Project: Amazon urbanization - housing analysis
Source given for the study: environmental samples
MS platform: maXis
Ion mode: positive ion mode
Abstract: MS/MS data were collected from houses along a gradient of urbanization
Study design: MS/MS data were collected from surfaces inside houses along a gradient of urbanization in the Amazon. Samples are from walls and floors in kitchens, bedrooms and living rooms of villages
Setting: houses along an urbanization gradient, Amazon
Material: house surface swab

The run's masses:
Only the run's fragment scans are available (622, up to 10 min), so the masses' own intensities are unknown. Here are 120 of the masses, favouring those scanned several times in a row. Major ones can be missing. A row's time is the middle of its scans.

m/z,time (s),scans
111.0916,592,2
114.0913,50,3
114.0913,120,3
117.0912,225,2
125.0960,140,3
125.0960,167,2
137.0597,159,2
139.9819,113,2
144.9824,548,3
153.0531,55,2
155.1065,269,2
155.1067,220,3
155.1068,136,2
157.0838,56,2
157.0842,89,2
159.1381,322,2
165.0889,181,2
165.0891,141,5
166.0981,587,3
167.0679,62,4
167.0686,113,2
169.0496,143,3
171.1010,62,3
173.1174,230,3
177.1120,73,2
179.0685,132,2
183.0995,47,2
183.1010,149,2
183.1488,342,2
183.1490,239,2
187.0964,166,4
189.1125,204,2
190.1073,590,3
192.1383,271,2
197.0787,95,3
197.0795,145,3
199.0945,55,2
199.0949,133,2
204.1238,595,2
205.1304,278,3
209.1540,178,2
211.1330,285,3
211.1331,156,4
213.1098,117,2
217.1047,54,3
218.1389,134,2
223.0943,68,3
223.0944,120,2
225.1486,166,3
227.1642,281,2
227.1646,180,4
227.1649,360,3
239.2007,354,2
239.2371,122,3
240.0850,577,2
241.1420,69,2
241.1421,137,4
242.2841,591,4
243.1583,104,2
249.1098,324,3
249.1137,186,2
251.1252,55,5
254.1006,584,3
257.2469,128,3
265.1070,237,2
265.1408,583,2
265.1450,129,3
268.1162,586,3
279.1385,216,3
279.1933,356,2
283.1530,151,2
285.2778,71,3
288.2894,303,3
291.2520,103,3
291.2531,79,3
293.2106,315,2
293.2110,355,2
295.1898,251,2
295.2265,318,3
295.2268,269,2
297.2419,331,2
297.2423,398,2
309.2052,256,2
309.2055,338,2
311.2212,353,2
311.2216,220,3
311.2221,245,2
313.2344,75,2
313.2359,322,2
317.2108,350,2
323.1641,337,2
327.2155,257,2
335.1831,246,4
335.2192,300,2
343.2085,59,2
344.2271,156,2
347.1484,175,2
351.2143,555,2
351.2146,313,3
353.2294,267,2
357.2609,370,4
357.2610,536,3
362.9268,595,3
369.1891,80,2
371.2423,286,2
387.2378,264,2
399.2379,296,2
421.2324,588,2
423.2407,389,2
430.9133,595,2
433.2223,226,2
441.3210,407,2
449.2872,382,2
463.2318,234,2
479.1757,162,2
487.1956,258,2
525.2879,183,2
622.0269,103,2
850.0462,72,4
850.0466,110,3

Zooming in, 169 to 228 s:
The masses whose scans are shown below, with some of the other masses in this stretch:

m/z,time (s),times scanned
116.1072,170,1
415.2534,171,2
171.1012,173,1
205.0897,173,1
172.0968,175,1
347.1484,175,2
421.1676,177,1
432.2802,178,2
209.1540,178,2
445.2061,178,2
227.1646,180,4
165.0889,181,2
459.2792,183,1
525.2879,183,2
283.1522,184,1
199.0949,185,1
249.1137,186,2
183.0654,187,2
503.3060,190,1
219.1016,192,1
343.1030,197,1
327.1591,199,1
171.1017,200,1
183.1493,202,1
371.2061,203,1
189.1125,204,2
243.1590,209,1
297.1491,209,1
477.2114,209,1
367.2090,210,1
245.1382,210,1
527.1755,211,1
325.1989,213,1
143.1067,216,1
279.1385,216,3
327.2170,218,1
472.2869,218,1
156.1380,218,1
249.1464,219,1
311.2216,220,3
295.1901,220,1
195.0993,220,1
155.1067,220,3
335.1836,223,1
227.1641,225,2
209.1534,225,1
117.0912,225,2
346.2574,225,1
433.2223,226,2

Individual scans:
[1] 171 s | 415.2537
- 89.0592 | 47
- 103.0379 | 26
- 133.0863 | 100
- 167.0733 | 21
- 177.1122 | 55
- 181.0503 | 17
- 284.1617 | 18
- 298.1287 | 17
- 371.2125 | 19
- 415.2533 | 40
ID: Ion formula C18H39O10+; adduct and structure open. A better scan would help confirm this.

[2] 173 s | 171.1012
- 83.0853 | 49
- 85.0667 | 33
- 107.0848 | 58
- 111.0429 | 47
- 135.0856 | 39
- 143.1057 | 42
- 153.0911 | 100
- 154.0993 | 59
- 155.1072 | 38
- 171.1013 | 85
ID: Ion formula C9H15O3+; adduct and structure open.

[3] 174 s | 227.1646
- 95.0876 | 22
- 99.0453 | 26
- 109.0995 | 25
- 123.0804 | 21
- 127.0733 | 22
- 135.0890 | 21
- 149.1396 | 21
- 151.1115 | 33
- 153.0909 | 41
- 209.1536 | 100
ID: Ion formula C13H23O3+; adduct and structure open. Some main peaks are unassigned, so the spectrum may be mixed.

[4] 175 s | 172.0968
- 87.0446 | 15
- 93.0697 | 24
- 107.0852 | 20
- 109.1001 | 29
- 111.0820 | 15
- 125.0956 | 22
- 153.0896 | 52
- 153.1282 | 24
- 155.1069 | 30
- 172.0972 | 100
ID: Best ion formula, uncertain: C8H14NO3+.

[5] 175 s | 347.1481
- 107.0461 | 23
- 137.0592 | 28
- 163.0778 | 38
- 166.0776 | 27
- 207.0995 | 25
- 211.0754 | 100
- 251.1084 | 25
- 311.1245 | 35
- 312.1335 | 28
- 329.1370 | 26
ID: Best ion formula, uncertain: C19H23O6+. Some main peaks are unassigned, so the spectrum may be mixed.

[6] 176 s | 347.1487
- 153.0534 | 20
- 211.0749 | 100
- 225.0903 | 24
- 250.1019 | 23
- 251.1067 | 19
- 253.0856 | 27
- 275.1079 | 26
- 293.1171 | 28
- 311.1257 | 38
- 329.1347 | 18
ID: Best ion formula, uncertain: C19H23O6+.
Peak assignments: 153.0534: C8H9O3+ (loss of C11H14O3); 211.0749: C14H11O2+ (loss of C5H12O4); 225.0903: C15H13O2+ (loss of C4H10O4); 251.1067: C17H15O2+; 253.0856: C16H13O3+; 275.1079: C19H15O2+; 293.1171: C19H17O3+ (loss of 3 H2O); 311.1257: C19H19O4+ (loss of 2 H2O)

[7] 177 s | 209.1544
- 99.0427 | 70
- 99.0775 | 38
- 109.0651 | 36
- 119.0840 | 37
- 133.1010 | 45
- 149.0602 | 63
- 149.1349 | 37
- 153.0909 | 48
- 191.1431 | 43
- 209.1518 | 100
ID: Ion formula C13H21O2+; adduct and structure open.

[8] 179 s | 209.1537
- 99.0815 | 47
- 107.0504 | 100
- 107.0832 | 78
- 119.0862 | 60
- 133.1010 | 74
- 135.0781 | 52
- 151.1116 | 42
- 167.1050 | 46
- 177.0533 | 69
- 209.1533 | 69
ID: Ion formula C13H21O2+; adduct and structure open. Some main peaks are unassigned, so the spectrum may be mixed.

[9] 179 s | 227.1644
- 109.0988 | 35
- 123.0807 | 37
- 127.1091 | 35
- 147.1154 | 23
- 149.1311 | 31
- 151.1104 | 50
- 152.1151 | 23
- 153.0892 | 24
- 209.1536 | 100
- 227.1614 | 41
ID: Ion formula C13H23O3+; adduct and structure open.

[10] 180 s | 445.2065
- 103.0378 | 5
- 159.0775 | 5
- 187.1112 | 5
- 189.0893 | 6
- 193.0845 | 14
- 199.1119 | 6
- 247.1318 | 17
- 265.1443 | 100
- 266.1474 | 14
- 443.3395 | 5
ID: [M+H]+ of C21H32O10; a weak lead is dihydrophaseic acid 4-O-glucoside, CC(C=CC1(O)C2(C)COC1(C)CC(OC1OC(CO)C(O)C(O)C1O)C2)=CC(=O)O or something close to it.
Peak assignments: 103.0378: C4H7O3+; 187.1112: C13H15O+; 193.0845: C11H13O3+; 199.1119: C14H15O+; 247.1318: C15H19O3+ (loss of C6H14O7); 265.1443: C15H21O4+ (loss of C6H12O6)

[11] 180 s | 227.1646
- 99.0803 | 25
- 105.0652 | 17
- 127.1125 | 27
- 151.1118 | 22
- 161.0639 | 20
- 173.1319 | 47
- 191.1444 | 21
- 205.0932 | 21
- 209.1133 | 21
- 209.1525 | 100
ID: Ion formula C13H23O3+; adduct and structure open.

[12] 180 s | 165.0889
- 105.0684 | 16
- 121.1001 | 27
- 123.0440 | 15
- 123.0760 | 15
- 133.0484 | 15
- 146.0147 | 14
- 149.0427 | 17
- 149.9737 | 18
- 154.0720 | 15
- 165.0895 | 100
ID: Ion formula C8H14NaO2+; adduct and structure open. Another ion of the same compound would help confirm this. Some main peaks are unassigned, so the spectrum may be mixed.

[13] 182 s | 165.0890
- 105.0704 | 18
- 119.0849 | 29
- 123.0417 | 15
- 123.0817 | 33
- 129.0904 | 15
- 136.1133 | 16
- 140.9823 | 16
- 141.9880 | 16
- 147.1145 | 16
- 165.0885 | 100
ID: Ion formula C8H14NaO2+; adduct and structure open. Another ion of the same compound would help confirm this.

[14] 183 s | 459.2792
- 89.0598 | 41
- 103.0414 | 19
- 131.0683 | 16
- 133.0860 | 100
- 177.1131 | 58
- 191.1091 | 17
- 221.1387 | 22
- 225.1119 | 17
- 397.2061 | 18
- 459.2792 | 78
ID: Likely decaethylene glycol, OCCOCCOCCOCCOCCOCCOCCOCCOCCOCCO (C20H42O11, [M+H]+).
Structure candidates for C20H42O11 [M+H]+, most likely first: 83% decaethylene glycol, OCCOCCOCCOCCOCCOCCOCCOCCOCCOCCO; 17% something else
Peak assignments: 89.0598: C4H9O2+; 133.0860: C6H13O3+; 177.1131: C8H17O4+; 221.1387: C10H21O5+; 225.1119: C12H17O4+; 397.2061: C17H33O10+; 459.2792: C20H43O11+ (precursor)

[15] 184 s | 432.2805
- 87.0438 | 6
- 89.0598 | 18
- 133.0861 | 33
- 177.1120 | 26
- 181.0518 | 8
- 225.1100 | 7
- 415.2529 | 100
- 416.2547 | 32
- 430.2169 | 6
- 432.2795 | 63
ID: Likely Nonaethylene glycol, OCCOCCOCCOCCOCCOCCOCCOCCOCCO (C18H38O10, [M+NH4]+).
Structure candidates for C18H38O10 [M+NH4]+, most likely first: 81% Nonaethylene glycol, OCCOCCOCCOCCOCCOCCOCCOCCOCCO; 19% something else
Peak assignments: 87.0438: C4H7O2+; 89.0598: C4H9O2+; 133.0861: C6H13O3+; 177.1120: C8H17O4+; 415.2529: C18H39O10+ (loss of NH3); 432.2795: C18H42NO10+ (precursor)

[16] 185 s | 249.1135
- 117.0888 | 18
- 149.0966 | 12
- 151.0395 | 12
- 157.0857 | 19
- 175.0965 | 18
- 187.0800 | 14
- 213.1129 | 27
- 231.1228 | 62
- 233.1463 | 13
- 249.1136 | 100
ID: Best ion formula, uncertain: C14H17O4+. A better scan would help confirm this.

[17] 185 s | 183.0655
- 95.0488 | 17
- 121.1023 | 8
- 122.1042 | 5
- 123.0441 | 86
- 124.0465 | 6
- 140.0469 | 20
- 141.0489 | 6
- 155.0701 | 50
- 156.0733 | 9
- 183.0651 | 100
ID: Tentatively Syringaldehyde, COc1cc(C=O)cc(OC)c1O (C9H10O4, [M+H]+). Class: Phenols.
Structure candidates for C9H10O4 [M+H]+, most likely first: 68% Syringaldehyde, COc1cc(C=O)cc(OC)c1O; 32% something else
Peak assignments: 95.0488: C6H7O+ (loss of C3H4O3); 123.0441: C7H7O2+ (loss of C2H4O2); 140.0469: C7H8O3+•; 155.0701: C8H11O3+ (loss of CO); 183.0651: C9H11O4+ (precursor)

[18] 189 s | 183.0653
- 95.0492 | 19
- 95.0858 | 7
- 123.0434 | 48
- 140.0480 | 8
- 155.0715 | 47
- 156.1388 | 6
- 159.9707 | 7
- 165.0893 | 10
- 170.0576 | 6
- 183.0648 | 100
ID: [M+H]+ of C9H10O4; a weak lead is Syringaldehyde, COc1cc(C=O)cc(OC)c1O or something close to it.
Structure candidates for C9H10O4 [M+H]+, most likely first: 32% Syringaldehyde, COc1cc(C=O)cc(OC)c1O; 9% 2-hydroxy-4,6-dimethoxybenzaldehyde, COc1cc(O)c(C=O)c(OC)c1; 7% 2-hydroxy-3,4-dimethoxybenzaldehyde, COc1ccc(C=O)c(O)c1OC; 52% something else
Peak assignments: 95.0492: C6H7O+ (loss of C3H4O3); 95.0858: C7H11+ (loss of C2O4); 123.0434: C7H7O2+ (loss of C2H4O2); 140.0480: C7H8O3+•; 170.0576: C8H10O4+•; 183.0648: C9H11O4+ (precursor)

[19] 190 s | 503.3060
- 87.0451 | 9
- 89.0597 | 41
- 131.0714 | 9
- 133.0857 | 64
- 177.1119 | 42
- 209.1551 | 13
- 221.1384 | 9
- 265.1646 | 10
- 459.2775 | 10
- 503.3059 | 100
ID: C22H46O12, seen as [M+H]+; assigned to undecaethylene glycol, OCCOCCOCCOCCOCCOCCOCCOCCOCCOCCOCCO. Class: Organooxygen compounds.
Structure candidates for C22H46O12 [M+H]+, most likely first: 92% undecaethylene glycol, OCCOCCOCCOCCOCCOCCOCCOCCOCCOCCOCCO; 8% something else
Peak assignments: 87.0451: C4H7O2+; 89.0597: C4H9O2+; 131.0714: C6H11O3+; 133.0857: C6H13O3+; 177.1119: C8H17O4+; 209.1551: C13H21O2+; 221.1384: C10H21O5+; 265.1646: C12H25O6+; 459.2775: C20H43O11+ (loss of C2H4O); 503.3059: C22H47O12+ (precursor)

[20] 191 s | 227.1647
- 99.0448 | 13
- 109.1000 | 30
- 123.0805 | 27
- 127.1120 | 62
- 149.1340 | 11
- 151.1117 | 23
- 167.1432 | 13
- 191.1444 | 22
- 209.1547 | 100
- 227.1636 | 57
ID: Likely formula C13H22O3 ([M+H]+, ion C13H23O3+).
Peak assignments: 99.0448: C5H7O2+ (loss of C8H16O); 109.1000: C8H13+ (loss of C5H10O3); 123.0805: C8H11O+ (loss of C5H12O2); 127.1120: C8H15O+ (loss of C5H8O2); 151.1117: C10H15O+ (loss of C3H8O2); 167.1432: C11H19O+ (loss of C2H4O2); 191.1444: C13H19O+ (loss of 2 H2O); 209.1547: C13H21O2+ (loss of H2O); 227.1636: C13H23O3+ (precursor)

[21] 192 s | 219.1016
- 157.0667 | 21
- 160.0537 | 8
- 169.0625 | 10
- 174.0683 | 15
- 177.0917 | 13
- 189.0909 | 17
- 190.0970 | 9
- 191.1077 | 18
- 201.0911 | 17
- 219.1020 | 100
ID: Ion formula C13H15O3+; adduct and structure open.

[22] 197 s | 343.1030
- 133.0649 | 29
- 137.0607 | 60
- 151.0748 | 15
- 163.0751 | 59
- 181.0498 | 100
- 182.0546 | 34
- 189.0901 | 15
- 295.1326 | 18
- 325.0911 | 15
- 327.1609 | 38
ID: Best ion formula, uncertain: C15H19O9+.
Peak assignments: 133.0649: C9H9O+; 137.0607: C8H9O2+; 151.0748: C9H11O2+ (loss of C6H8O7); 163.0751: C10H11O2+ (loss of C5H8O7); 181.0498: C9H9O4+ (loss of C6H10O5); 189.0901: C12H13O2+ (loss of C3H6O7); 325.0911: C15H17O8+ (loss of H2O)

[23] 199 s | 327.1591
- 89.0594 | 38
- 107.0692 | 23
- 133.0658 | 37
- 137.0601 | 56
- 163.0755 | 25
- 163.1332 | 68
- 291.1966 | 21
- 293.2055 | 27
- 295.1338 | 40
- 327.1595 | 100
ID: Ion formula C20H23O4+; adduct and structure open.

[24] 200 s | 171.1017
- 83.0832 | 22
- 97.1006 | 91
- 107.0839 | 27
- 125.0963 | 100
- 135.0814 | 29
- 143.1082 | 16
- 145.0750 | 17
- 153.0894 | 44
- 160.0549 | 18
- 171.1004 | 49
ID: Ion formula C9H15O3+; adduct and structure open.
Peak assignments: 97.1006: C7H13+ (loss of C2H2O3); 125.0963: C8H13O+ (loss of CH2O2); 135.0814: C9H11O+ (loss of 2 H2O); 171.1004: C9H15O3+ (precursor)

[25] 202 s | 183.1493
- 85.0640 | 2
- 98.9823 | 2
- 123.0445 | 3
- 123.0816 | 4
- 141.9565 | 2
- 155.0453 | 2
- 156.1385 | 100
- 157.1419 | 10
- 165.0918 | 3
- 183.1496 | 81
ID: Likely formula C10H18N2O ([M+H]+, ion C10H19N2O+). A better scan would help confirm this.
Peak assignments: 123.0816: C8H11O+ (loss of C2H8N2); 156.1385: C9H18NO+ (loss of HCN); 183.1496: C10H19N2O+ (precursor)

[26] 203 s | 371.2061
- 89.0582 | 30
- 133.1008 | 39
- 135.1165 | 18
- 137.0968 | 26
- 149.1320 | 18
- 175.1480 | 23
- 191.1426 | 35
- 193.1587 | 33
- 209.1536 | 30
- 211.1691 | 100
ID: Best ion formula, uncertain: C19H31O7+.
Peak assignments: 133.1008: C10H13+; 135.1165: C10H15+; 137.0968: C9H13O+; 149.1320: C11H17+; 175.1480: C13H19+ (loss of C6H12O7); 191.1426: C13H19O+ (loss of C6H12O6); 193.1587: C13H21O+ (loss of C6H10O6); 209.1536: C13H21O2+ (loss of C6H10O5); 211.1691: C13H23O2+ (loss of C6H8O5)

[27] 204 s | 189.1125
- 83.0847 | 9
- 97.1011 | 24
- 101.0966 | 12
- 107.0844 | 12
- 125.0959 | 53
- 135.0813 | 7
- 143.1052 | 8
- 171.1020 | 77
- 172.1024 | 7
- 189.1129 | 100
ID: Tentatively Azelaic acid, O=C(O)CCCCCCCC(=O)O (C9H16O4, [M+H]+). Class: Fatty Acyls.
Structure candidates for C9H16O4 [M+H]+, most likely first: 66% Azelaic acid, O=C(O)CCCCCCCC(=O)O; 34% something else
Peak assignments: 83.0847: C6H11+ (loss of C3H6O4); 97.1011: C7H13+ (loss of C2H4O4); 101.0966: C6H13O+ (loss of C3H4O3); 107.0844: C8H11+; 125.0959: C8H13O+ (loss of CH2O2 + H2O); 135.0813: C9H11O+ (loss of 3 H2O); 171.1020: C9H15O3+ (loss of H2O); 189.1129: C9H17O4+ (precursor)

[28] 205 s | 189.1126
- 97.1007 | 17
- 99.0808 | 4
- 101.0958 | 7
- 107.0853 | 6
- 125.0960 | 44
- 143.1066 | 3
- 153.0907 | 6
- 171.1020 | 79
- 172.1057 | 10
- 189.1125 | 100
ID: Tentatively Azelaic acid, O=C(O)CCCCCCCC(=O)O (C9H16O4, [M+H]+). Class: Fatty Acyls.
Structure candidates for C9H16O4 [M+H]+, most likely first: 69% Azelaic acid, O=C(O)CCCCCCCC(=O)O; 31% something else
Peak assignments: 97.1007: C7H13+ (loss of C2H4O4); 99.0808: C6H11O+ (loss of C3H6O3); 101.0958: C6H13O+ (loss of C3H4O3); 107.0853: C8H11+; 125.0960: C8H13O+ (loss of CH2O2 + H2O); 143.1066: C8H15O2+ (loss of CH2O2); 153.0907: C9H13O2+ (loss of 2 H2O); 171.1020: C9H15O3+ (loss of H2O); 189.1125: C9H17O4+ (precursor)

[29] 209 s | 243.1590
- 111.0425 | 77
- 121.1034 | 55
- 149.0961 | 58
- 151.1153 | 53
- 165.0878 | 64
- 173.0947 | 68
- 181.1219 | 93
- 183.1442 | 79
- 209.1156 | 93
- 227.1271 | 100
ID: Best ion formula, uncertain: C13H23O4+. Some main peaks are unassigned, so the spectrum may be mixed.

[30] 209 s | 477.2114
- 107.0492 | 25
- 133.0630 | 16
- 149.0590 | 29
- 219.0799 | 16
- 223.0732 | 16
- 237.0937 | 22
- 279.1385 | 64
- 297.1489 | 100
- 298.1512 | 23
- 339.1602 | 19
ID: Best ion formula, uncertain: C25H33O9+.
Peak assignments: 107.0492: C7H7O+; 149.0590: C9H9O2+; 219.0799: C16H11O+; 279.1385: C19H19O2+ (loss of C6H14O7); 297.1489: C19H21O3+ (loss of C6H12O6); 339.1602: C21H23O4+ (loss of C4H10O5)

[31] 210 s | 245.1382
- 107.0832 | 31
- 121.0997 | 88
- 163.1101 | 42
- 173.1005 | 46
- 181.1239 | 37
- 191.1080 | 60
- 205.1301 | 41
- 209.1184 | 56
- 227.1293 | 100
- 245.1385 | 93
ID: Best ion formula, uncertain: C12H21O5+.

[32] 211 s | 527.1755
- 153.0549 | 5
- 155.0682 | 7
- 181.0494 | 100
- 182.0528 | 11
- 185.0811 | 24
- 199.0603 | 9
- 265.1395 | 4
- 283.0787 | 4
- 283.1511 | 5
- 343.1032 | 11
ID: [M+H]+ of C24H30O13; a weak lead is COc1cc(C(=O)OCC2OC(Oc3cc(OC)c(OC)c(OC)c3)C(O)C(O)C2O)cc(OC)c1O or something close to it. Class: Tannins.
Structure candidates for C24H30O13 [M+H]+, most likely first: 12% COc1cc(C(=O)OCC2OC(Oc3cc(OC)c(OC)c(OC)c3)C(O)C(O)C2O)cc(OC)c1O; 4% COc1cc(OC)c(OC2OC(COC(=O)c3cc(OC)c(O)c(OC)c3)C(O)C(O)C2O)c(OC)c1 (in silico); 84% something else
Peak assignments: 153.0549: C8H9O3+; 181.0494: C9H9O4+; 185.0811: C9H13O4+; 199.0603: C9H11O5+; 343.1032: C15H19O9+ (loss of C9H12O4)

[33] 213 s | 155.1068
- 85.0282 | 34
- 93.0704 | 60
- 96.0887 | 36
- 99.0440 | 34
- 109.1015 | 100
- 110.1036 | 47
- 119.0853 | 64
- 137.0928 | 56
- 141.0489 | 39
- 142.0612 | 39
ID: Ion formula C9H15O2+; adduct and structure open.

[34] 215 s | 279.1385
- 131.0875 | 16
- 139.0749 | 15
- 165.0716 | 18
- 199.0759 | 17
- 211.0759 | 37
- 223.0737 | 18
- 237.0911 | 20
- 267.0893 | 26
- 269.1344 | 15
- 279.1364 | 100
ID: Best ion formula, uncertain: C19H19O2+.

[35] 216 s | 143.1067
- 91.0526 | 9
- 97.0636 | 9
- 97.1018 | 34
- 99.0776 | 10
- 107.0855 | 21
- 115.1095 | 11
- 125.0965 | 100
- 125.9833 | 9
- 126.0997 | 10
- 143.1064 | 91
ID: Likely formula C8H14O2 ([M+H]+, ion C8H15O2+). Class: Lactones.
Structure candidates for C8H14O2 [M+H]+, most likely first: 20% CCCC1CCCC(=O)O1; 12% gamma-Octanolactone, CCCCC1CCC(=O)O1; 68% something else
Peak assignments: 97.0636: C6H9O+ (loss of C2H6O); 97.1018: C7H13+ (loss of CH2O2); 107.0855: C8H11+ (loss of 2 H2O); 125.0965: C8H13O+ (loss of H2O); 143.1064: C8H15O2+ (precursor)

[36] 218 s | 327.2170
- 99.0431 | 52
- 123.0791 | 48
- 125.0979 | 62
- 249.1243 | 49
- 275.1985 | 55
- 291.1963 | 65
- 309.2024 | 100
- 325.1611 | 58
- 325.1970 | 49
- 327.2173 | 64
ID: Best ion formula, uncertain: C18H31O5+. A better scan would help confirm this. Some main peaks are unassigned, so the spectrum may be mixed.

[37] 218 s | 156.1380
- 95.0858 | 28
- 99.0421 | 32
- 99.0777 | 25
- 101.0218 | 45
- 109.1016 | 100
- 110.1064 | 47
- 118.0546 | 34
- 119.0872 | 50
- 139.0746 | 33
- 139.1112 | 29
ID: Best ion formula, uncertain: C9H18NO+. Some main peaks are unassigned, so the spectrum may be mixed.

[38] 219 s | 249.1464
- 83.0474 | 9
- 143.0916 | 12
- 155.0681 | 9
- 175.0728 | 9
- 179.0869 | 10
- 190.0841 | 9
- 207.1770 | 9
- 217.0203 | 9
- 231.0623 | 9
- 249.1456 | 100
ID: Best ion formula, uncertain: C13H22NaO3+. Another ion of the same compound would help confirm this.

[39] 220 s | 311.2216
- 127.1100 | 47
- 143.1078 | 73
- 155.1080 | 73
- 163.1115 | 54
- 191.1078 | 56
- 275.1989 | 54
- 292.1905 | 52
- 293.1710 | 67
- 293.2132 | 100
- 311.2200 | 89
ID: Best ion formula, uncertain: C18H31O4+.

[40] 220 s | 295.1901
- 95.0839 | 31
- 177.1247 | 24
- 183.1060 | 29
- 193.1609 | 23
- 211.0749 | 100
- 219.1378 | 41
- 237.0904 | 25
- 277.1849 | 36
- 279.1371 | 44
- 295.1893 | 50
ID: Best ion formula, uncertain: C17H27O4+. A better scan would help confirm this. Some main peaks are unassigned, so the spectrum may be mixed.

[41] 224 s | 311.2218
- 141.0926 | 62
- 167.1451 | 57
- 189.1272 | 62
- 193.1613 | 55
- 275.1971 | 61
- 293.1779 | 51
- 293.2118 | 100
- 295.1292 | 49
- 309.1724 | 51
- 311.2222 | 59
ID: Best ion formula, uncertain: C18H31O4+.

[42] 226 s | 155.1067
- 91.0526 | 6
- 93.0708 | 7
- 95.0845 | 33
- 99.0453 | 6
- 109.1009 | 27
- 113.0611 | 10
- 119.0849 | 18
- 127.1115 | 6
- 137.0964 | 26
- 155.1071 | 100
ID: Likely formula C9H14O2 ([M+H]+, ion C9H15O2+). Class: Lactones.
Structure candidates for C9H14O2 [M+H]+, most likely first: 17% Octahydrocoumarin, trans-(-)-, O=C1CCC2CCCCC2O1; 17% 5-pent-1-enyloxolan-2-one, CCCC=CC1CCC(=O)O1; 5% 5-(3-methylbut-1-enyl)oxolan-2-one, CC(C)C=CC1CCC(=O)O1; 3% 5-(2,2-dimethylcyclopropyl)oxolan-2-one, CC1(C)CC1C1CCC(=O)O1; 58% something else
Peak assignments: 93.0708: C7H9+ (loss of C2H6O2); 95.0845: C7H11+ (loss of C2H4O2); 109.1009: C8H13+ (loss of CH2O2); 119.0849: C9H11+ (loss of 2 H2O); 127.1115: C8H15O+ (loss of CO); 137.0964: C9H13O+ (loss of H2O); 155.1071: C9H15O2+ (precursor)

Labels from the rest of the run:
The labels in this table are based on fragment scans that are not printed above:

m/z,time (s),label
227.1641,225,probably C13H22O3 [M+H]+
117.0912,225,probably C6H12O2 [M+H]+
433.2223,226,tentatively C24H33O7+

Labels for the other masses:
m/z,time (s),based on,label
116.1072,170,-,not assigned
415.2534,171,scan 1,"probably C18H39O10+, in a PEG-type series, so probably a contaminant"
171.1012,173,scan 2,probably C9H15O3+
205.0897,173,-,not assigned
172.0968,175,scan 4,tentatively C8H14NO3+
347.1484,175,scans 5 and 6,tentatively C19H23O6+ (the spectrum may be mixed)
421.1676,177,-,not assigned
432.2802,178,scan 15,"likely Nonaethylene glycol, C18H38O10 [M+NH4]+, usually a lab contaminant"
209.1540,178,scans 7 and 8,probably C13H21O2+
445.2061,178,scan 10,"tentatively dihydrophaseic acid 4-O-glucoside or an isomer, C21H32O10 [M+H]+"
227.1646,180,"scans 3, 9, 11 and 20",probably C13H22O3 [M+H]+
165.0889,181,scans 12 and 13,probably C8H14NaO2+ (the spectrum may be mixed)
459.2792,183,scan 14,"likely decaethylene glycol, C20H42O11 [M+H]+, usually a lab contaminant"
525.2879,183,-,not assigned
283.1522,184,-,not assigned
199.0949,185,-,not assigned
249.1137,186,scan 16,tentatively C14H17O4+
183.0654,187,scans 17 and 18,"tentatively Syringaldehyde, C9H10O4 [M+H]+"
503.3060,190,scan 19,"undecaethylene glycol, C22H46O12 [M+H]+, usually a lab contaminant"
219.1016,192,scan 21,probably C13H15O3+
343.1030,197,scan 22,tentatively C15H19O9+
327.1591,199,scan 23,probably C20H23O4+
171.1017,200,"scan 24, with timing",probably [M+H-H2O]+ of the molecule that gives 189.1125 (tentatively Azelaic acid)
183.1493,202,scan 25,probably C10H18N2O [M+H]+
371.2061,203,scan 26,tentatively C19H31O7+
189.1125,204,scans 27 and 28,"tentatively Azelaic acid, C9H16O4 [M+H]+"
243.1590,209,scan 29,tentatively C13H23O4+ (the spectrum may be mixed)
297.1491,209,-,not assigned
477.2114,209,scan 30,tentatively C25H33O9+
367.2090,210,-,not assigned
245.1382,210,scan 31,tentatively C12H21O5+
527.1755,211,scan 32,"tentatively COc1cc(C(=O)OCC2OC(Oc3cc(OC)c(OC)c(OC)c3)C(O)C(O)C2O)cc(OC)c1O or an isomer, C24H30O13 [M+H]+"
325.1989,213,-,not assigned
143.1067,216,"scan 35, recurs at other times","probably C8H14O2 [M+H]+ (perhaps background, or a peak's tail)"
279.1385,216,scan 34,tentatively C19H19O2+
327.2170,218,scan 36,tentatively C18H31O5+ (the spectrum may be mixed)
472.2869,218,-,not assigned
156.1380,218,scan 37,tentatively C9H18NO+ (the spectrum may be mixed)
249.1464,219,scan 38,tentatively C13H22NaO3+
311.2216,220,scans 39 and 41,tentatively C18H31O4+
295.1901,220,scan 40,tentatively C17H27O4+ (the spectrum may be mixed)
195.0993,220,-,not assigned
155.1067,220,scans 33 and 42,probably C9H14O2 [M+H]+
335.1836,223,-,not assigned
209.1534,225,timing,probably [M+H-H2O]+ of the molecule that gives 227.1641 (C13H22O3)
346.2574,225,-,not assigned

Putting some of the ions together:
- At 204 s, 2 masses probably come from one molecule, tentatively Azelaic acid (C9H16O4): 189.1125 [M+H]+ and 171.1017 [M+H-H2O]+.
- At 225 s, 2 masses probably come from one molecule, C13H22O3: 227.1641 [M+H]+ and 209.1534 [M+H-H2O]+.